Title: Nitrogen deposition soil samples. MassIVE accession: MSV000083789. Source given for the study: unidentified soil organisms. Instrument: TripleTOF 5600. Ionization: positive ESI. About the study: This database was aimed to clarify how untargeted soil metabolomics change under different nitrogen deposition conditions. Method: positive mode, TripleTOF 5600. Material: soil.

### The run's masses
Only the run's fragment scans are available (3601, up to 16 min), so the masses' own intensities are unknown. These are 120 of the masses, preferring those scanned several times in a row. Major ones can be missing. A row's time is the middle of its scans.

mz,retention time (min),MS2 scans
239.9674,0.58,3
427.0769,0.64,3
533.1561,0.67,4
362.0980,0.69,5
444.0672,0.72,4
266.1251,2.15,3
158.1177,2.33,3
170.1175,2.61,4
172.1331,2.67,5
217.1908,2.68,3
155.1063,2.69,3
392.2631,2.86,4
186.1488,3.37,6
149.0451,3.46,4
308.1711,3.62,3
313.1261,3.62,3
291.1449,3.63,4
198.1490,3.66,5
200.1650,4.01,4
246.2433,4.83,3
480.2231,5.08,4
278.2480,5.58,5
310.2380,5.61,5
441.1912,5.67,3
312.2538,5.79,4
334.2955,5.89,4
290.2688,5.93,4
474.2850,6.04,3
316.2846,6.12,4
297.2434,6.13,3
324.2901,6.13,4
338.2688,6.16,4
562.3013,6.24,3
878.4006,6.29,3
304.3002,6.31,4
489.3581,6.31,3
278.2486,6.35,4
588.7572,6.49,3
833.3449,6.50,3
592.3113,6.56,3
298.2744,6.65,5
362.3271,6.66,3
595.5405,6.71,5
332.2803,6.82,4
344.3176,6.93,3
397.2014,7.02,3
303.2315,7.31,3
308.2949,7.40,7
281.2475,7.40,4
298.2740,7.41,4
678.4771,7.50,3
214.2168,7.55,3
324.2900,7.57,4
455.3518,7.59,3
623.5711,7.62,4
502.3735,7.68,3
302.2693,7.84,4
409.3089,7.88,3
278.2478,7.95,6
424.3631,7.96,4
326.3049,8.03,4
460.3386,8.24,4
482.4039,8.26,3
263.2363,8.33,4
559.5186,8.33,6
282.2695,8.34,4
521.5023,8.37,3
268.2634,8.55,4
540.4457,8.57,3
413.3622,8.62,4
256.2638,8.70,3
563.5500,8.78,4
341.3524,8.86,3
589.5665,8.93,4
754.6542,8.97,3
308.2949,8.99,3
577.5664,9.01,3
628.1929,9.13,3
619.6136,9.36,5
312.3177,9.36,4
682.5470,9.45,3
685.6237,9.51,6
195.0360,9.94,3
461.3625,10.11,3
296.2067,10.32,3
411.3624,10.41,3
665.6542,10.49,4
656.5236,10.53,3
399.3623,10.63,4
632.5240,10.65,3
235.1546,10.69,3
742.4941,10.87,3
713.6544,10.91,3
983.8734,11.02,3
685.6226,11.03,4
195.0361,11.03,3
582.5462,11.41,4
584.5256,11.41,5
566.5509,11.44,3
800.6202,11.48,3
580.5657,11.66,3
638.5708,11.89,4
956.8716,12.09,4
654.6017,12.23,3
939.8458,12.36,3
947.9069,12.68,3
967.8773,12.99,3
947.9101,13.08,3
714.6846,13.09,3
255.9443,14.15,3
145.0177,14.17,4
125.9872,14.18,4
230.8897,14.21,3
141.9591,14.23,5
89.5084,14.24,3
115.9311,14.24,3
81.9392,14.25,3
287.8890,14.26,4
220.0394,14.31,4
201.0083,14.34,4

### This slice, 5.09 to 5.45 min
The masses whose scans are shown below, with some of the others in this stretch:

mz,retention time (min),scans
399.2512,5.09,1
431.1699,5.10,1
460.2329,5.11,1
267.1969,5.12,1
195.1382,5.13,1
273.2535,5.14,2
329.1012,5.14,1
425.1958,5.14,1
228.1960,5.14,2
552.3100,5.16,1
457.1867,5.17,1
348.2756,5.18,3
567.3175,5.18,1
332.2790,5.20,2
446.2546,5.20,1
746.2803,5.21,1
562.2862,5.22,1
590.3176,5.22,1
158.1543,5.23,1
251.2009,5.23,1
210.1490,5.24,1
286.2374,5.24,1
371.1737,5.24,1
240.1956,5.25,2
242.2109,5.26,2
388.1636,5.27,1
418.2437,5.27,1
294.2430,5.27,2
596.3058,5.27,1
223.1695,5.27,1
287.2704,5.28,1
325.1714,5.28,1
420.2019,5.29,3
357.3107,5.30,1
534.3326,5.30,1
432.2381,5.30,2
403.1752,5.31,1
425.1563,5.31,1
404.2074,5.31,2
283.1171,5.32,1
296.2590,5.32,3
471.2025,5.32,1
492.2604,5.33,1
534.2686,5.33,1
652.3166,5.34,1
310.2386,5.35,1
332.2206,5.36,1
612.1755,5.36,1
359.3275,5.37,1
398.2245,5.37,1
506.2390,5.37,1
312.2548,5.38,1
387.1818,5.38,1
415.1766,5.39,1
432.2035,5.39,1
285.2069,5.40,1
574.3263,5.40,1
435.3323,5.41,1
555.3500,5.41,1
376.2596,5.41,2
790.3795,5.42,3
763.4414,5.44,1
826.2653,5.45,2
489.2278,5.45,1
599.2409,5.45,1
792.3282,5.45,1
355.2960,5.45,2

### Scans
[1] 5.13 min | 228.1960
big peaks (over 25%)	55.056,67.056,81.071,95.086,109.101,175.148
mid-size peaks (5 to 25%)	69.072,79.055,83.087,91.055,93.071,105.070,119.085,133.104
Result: Composition C13H26NO2+; not identified further. Confidence 1.00.
Peaks: 175.148 = C13H19+ | 119.085 = C9H11+ | 109.101 = C8H13+ | 105.070 = C8H9+ | 95.086 = C7H11+ | 93.071 = C7H9+ | 91.055 = C7H7+ | 83.087 = C6H11+ | 81.071 = C6H9+ | 79.055 = C6H7+ | 69.072 = C5H9+ | 67.056 = C5H7+

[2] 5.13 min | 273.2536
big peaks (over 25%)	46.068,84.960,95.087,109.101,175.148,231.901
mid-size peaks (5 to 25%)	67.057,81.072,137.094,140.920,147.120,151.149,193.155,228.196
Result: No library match. Formula: undetermined. Neutral losses: C2H7N to 228.196. Fragments with one fitting formula: 151.149 C11H19+.

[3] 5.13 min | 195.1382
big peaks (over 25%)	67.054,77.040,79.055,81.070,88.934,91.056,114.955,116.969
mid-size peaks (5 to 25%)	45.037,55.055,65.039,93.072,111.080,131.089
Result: Ion C12H19O2+, likely [M+H]+ of C12H18O2; structure open. Much of the strong signal is not assigned to this ion.

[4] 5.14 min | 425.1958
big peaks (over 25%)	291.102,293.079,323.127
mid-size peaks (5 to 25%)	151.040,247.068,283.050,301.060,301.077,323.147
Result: Best ion formula, uncertain: C25H29O6+. Confidence 0.58.
Peaks: 323.127 = C20H19O4+ | 293.079 = C18H13O4+ | 291.102 = C19H15O3+ | 151.040 = C8H7O3+

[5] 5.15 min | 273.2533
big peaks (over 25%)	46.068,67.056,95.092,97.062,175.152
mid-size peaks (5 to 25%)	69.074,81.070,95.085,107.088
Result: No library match. Formula: undetermined. Fragments with one fitting formula: 81.070 C6H9+, 67.056 C5H7+.

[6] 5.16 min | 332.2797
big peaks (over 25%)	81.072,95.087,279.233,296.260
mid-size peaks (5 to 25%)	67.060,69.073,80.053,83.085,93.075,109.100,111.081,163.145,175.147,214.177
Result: Best ion formula, uncertain: C18H38NO4+. Confidence 0.83.
Peaks: 296.260 = C18H34NO2+ | 279.233 = C18H31O2+ | 111.081 = C7H11O+ | 109.100 = C8H13+ | 95.087 = C7H11+ | 83.085 = C6H11+

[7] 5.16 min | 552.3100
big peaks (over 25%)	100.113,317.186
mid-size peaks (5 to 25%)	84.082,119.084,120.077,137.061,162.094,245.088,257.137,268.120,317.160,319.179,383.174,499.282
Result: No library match. Formula: undetermined. Fragments with one fitting formula: 100.113 C6H14N+, 84.082 C5H10N+.

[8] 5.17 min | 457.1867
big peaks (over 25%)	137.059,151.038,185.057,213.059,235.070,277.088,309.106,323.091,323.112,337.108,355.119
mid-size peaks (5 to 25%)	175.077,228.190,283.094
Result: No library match. Formula: undetermined.

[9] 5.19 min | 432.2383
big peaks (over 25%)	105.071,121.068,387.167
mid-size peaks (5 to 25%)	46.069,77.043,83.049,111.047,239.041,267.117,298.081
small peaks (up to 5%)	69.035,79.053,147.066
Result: Best ion formula, uncertain: C24H34NO6+. A better scan would help confirm this.

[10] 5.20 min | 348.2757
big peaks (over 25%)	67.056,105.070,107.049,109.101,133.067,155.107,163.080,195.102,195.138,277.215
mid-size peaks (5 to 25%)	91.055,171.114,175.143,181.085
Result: Best ion formula, uncertain: C18H38NO5+. Confidence 0.58.
Peaks: 277.215 = C18H29O2+ | 181.085 = C10H13O3+ | 155.107 = C9H15O2+ | 109.101 = C8H13+ | 107.049 = C7H7O+ | 105.070 = C8H9+ | 91.055 = C7H7+ | 67.056 = C5H7+

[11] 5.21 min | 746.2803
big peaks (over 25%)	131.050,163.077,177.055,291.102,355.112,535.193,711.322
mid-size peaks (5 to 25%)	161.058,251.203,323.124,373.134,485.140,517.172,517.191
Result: Composition C40H44NO13+; not identified further. A better scan would help confirm this. Confidence 0.98.
Peaks: 517.172 = C26H29O11+ | 373.134 = C13H25O12+ | 355.112 = C27H15O+ | 291.102 = C19H15O3+ | 251.203 = C16H27O2+ | 177.055 = C10H9O3+ | 163.077 = C10H11O2+ | 131.050 = C9H7O+

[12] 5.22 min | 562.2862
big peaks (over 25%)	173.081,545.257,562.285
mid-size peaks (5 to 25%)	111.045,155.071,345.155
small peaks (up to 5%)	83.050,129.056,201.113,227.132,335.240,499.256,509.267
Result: Best ion formula, uncertain: C26H44NO12+. Confidence 0.69.
Peaks: 562.285 = precursor | 545.257 = C26H41O12+ | 345.155 = C16H25O8+ | 335.240 = C24H31O+ | 201.113 = C10H17O4+ | 173.081 = C8H13O4+ | 155.071 = C8H11O3+ | 111.045 = C6H7O2+

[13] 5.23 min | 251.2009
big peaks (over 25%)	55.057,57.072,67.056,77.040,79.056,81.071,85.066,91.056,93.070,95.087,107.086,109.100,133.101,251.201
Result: Composition C16H27O2+; not identified further. Confidence 1.00.
Peaks: 251.201 = precursor | 133.101 = C10H13+ | 107.086 = C8H11+ | 95.087 = C7H11+ | 93.070 = C7H9+ | 91.056 = C7H7+ | 85.066 = C5H9O+ | 81.071 = C6H9+ | 79.056 = C6H7+ | 77.040 = C6H5+

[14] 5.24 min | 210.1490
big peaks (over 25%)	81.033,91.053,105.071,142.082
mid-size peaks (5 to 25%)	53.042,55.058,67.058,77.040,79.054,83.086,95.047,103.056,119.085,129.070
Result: Composition C12H20NO2+; not identified further. Confidence 1.00.
Peaks: 129.070 = C10H9+ | 119.085 = C9H11+ | 105.071 = C8H9+ | 83.086 = C6H11+ | 81.033 = C5H5O+ | 79.054 = C6H7+ | 77.040 = C6H5+

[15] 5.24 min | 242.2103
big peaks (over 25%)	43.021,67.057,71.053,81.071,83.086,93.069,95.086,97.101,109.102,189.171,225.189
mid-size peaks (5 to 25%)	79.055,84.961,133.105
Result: Best ion formula, uncertain: C14H28NO2+. Confidence 0.84.
Peaks: 109.102 = C8H13+ | 97.101 = C7H13+ | 95.086 = C7H11+ | 93.069 = C7H9+ | 83.086 = C6H11+ | 81.071 = C6H9+ | 79.055 = C6H7+

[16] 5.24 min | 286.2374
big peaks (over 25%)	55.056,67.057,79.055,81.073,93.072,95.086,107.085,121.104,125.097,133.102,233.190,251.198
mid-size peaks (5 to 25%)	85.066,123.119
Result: Ion C16H32NO3+, likely [M+NH4]+ of C16H28O3; structure open.

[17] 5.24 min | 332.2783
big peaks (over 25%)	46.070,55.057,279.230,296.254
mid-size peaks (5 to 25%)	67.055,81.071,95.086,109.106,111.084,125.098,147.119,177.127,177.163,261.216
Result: Composition C18H38NO4+; not identified further. A better scan would help confirm this.

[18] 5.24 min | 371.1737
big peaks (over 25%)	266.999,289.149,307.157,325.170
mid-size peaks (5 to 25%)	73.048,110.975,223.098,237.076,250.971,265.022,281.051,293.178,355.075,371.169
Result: [M+Na]+ of C22H24N2O2; best candidate, uncertain: O=C(C=Cc1ccccc1)NCCCCNC(=O)C=Cc1ccccc1. This ion alone may not settle the call. Confidence 0.57.
Peaks: 325.170 = C21H22N2Na+

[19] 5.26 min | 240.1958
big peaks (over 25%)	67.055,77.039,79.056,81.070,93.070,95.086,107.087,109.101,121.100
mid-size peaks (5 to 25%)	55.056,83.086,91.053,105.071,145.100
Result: Composition C14H26NO2+; not identified further. Confidence 0.99.
Peaks: 145.100 = C11H13+ | 109.101 = C8H13+ | 107.087 = C8H11+ | 105.071 = C8H9+ | 95.086 = C7H11+ | 93.070 = C7H9+ | 91.053 = C7H7+ | 83.086 = C6H11+ | 81.070 = C6H9+ | 79.056 = C6H7+ | 77.039 = C6H5+ | 67.055 = C5H7+ | 55.056 = C4H7+

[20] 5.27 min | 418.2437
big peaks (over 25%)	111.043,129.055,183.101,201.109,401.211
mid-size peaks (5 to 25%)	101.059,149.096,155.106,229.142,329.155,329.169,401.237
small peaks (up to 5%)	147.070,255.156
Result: Best ion formula, uncertain: C20H36NO8+. A better scan would help confirm this.

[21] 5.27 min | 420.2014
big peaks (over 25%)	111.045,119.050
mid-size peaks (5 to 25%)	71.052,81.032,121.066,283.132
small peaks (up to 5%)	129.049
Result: Ion C22H30NO7+, likely [M+NH4]+ of C22H26O7; structure open. A better scan would help confirm this. Confidence 0.78.
Peaks: 283.132 = C18H19O3+ | 121.066 = C8H9O+ | 119.050 = C8H7O+ | 111.045 = C6H7O2+ | 81.032 = C5H5O+

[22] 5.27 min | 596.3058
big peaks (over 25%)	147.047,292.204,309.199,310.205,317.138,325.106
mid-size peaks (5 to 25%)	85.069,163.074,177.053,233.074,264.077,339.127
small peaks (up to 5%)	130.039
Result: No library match. Tentative formulas, best first: C25H51NNaO11S+, score 0.15.

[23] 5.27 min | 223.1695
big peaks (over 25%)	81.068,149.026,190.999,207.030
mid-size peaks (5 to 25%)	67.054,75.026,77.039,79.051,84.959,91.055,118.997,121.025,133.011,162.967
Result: Best ion formula, uncertain: C14H23O2+. A better scan would help confirm this. Much of the strong signal is not assigned to this ion.

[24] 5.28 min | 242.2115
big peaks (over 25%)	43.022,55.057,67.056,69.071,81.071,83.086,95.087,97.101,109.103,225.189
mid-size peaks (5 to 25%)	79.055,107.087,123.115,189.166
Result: Composition C14H28NO2+; not identified further. Confidence 0.97.
Peaks: 189.166 = C14H21+ | 107.087 = C8H11+ | 97.101 = C7H13+ | 95.087 = C7H11+ | 83.086 = C6H11+ | 81.071 = C6H9+ | 79.055 = C6H7+ | 69.071 = C5H9+ | 67.056 = C5H7+

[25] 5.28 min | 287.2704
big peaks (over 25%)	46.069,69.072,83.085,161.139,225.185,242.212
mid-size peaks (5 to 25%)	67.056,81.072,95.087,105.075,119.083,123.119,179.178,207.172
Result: Best ion formula, uncertain: C16H35N2O2+. This ion alone may not settle the call. Much of the strong signal is not assigned to this ion.

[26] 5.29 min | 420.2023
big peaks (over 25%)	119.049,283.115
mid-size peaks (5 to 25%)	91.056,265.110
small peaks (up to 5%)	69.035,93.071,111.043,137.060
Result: Ion C22H30NO7+, likely [M+NH4]+ of C22H26O7; structure open. Confidence 0.90.
Peaks: 265.110 = C14H17O5+ | 137.060 = C8H9O2+ | 119.049 = C8H7O+ | 91.056 = C7H7+

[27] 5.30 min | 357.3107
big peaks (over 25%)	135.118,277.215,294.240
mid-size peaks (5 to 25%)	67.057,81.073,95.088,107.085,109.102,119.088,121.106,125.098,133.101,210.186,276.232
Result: Best ion formula, uncertain: C20H41N2O3+. This spectrum alone may not be enough to confirm it.

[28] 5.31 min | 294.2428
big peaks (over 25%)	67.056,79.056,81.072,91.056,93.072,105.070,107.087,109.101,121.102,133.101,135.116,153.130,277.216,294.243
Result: Composition C18H32NO2+; not identified further. Confidence 0.98.
Peaks: 294.243 = precursor | 277.216 = C18H29O2+ | 133.101 = C10H13+ | 121.102 = C9H13+ | 109.101 = C8H13+ | 107.087 = C8H11+ | 105.070 = C8H9+ | 93.072 = C7H9+ | 91.056 = C7H7+ | 79.056 = C6H7+

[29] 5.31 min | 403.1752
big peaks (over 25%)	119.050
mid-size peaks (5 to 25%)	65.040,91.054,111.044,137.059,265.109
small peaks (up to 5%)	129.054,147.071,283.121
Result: Comes out with scan 21, and together they fit one molecule, C22H26O7, as [M+NH4]+ there and [M+H]+ here. The ion is then C22H27O7+.
Possible structures for C22H26O7 [M+H]+ (probability): Cc1ccc(C2OC3COC(c4ccc(CO)cc4)OC3C(C(O)CO)O2)cc1 (in silico) (0.06) | Cc1ccc(C2OCC3OC(c4ccc(CO)cc4)OC(C(O)CO)C3O2)cc1 (in silico) (0.04) | Cc1ccc(C(=O)OCC(O)C(O)C(O)C2COC(c3ccc(C)cc3)O2)cc1 (in silico) (0.04) | not listed (0.86)
Peaks: 265.109 = C14H17O5+ | 137.059 = C8H9O2+ | 119.050 = C8H7O+ | 111.044 = C6H7O2+ | 91.054 = C7H7+ | 65.040 = C5H5+

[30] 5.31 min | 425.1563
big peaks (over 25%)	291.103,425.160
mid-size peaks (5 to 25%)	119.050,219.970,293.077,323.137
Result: Comes out with scan 21, and the two masses fit one molecule, C22H26O7, as [M+NH4]+ there and [M+Na]+ here. So this ion is probably C22H26NaO7+.
Peaks: 425.160 = precursor | 293.077 = C16H14NaO4+ | 291.103 = C19H15O3+ | 119.050 = C8H7O+

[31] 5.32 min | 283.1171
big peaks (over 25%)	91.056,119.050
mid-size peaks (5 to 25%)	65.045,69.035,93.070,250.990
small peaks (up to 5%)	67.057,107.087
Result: Best ion formula, uncertain: C14H19O6+. This spectrum alone may not be enough to confirm it. Confidence 0.52.
Peaks: 119.050 = C8H7O+ | 93.070 = C7H9+ | 91.056 = C7H7+ | 69.035 = C4H5O+

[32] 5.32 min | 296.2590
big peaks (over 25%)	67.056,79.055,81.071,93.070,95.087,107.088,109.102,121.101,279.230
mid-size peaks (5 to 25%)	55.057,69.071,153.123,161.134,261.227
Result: Composition C18H34NO2+; not identified further. Confidence 0.98.
Peaks: 161.134 = C12H17+ | 121.101 = C9H13+ | 109.102 = C8H13+ | 95.087 = C7H11+ | 93.070 = C7H9+ | 81.071 = C6H9+ | 79.055 = C6H7+ | 69.071 = C5H9+

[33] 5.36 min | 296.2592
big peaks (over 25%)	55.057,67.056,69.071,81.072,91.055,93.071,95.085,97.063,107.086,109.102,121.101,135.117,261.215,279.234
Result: Composition C18H34NO2+; not identified further. Confidence 0.98.
Peaks: 279.234 = C18H31O2+ | 135.117 = C10H15+ | 121.101 = C9H13+ | 109.102 = C8H13+ | 107.086 = C8H11+ | 95.085 = C7H11+ | 93.071 = C7H9+ | 91.055 = C7H7+ | 69.071 = C5H9+

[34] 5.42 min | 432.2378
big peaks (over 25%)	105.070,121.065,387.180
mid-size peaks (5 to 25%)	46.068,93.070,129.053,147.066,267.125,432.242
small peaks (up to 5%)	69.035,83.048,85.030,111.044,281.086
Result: Best ion formula, uncertain: C24H34NO6+. Confidence 0.85.
Peaks: 432.242 = precursor | 387.180 = C22H27O6+ | 267.125 = C14H19O5+ | 147.066 = C6H11O4+ | 129.053 = C6H9O3+ | 121.065 = C8H9O+ | 105.070 = C8H9+ | 93.070 = C7H9+

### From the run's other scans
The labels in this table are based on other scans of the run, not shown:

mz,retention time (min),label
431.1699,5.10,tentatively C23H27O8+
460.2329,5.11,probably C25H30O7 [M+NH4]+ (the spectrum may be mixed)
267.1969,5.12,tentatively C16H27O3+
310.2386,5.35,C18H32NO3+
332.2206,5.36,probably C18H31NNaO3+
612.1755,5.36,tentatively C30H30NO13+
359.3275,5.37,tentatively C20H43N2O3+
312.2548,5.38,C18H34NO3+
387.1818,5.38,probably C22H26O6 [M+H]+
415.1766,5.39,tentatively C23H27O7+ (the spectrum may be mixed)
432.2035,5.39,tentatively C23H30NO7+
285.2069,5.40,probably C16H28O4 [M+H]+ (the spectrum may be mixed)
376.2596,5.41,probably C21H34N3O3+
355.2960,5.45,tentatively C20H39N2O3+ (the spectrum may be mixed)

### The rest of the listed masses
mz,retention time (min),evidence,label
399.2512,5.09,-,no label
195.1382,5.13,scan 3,probably C12H18O2 [M+H]+ (the spectrum may be mixed)
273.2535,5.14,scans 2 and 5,no label
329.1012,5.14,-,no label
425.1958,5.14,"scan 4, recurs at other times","tentatively C25H29O6+ (perhaps background, or a peak's tail)"
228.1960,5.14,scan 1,C13H26NO2+
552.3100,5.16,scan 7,no label
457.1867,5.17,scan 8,no label
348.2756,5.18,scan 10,tentatively C18H38NO5+
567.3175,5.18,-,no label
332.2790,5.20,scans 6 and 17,tentatively C18H38NO4+
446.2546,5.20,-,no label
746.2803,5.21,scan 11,probably C40H44NO13+
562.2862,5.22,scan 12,tentatively C26H44NO12+
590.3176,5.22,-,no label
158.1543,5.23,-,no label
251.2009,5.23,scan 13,C16H27O2+
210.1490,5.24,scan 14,C12H20NO2+
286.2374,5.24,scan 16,probably C16H28O3 [M+NH4]+
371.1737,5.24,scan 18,"tentatively O=C(C=Cc1ccccc1)NCCCCNC(=O)C=Cc1ccccc1, C22H24N2O2 [M+Na]+"
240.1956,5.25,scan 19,C14H26NO2+
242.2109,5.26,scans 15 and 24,tentatively C14H28NO2+
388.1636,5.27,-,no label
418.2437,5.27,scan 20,tentatively C20H36NO8+
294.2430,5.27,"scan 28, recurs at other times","C18H32NO2+ (perhaps background, or a peak's tail)"
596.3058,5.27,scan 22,no label
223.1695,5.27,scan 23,tentatively C14H23O2+ (the spectrum may be mixed)
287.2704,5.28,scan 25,tentatively C16H35N2O2+ (the spectrum may be mixed)
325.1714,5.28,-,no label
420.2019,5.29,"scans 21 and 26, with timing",probably [M+NH4]+ of the molecule that gives 403.1752 (C22H26O7)
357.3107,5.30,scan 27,tentatively C20H41N2O3+
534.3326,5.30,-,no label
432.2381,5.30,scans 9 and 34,tentatively C24H34NO6+
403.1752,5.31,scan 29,probably C22H26O7 [M+H]+
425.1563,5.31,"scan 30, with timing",probably [M+Na]+ of the molecule that gives 403.1752 (C22H26O7)
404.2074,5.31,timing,probably [M+NH4]+ of the molecule that gives 387.1818 (C22H26O6)
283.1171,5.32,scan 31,tentatively C14H19O6+
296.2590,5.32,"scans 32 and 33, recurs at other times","C18H34NO2+ (perhaps background, or a peak's tail)"
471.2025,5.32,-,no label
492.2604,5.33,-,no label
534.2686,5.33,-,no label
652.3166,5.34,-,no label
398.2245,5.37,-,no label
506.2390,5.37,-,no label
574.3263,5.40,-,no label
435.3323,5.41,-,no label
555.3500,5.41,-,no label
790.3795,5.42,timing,probably [2M+NH4]+ of the molecule that gives 387.1818 (C22H26O6)
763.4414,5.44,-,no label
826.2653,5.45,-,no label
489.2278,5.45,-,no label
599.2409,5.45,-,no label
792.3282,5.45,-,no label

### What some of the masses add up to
- At 5.31 min, 3 masses probably come from one molecule, C22H26O7: 403.1752 [M+H]+, 425.1563 [M+Na]+ and 420.2019 [M+NH4]+.
- At 5.38 min, 3 masses probably come from one molecule, C22H26O6: 387.1818 [M+H]+, 404.2074 [M+NH4]+ and 790.3795 [2M+NH4]+.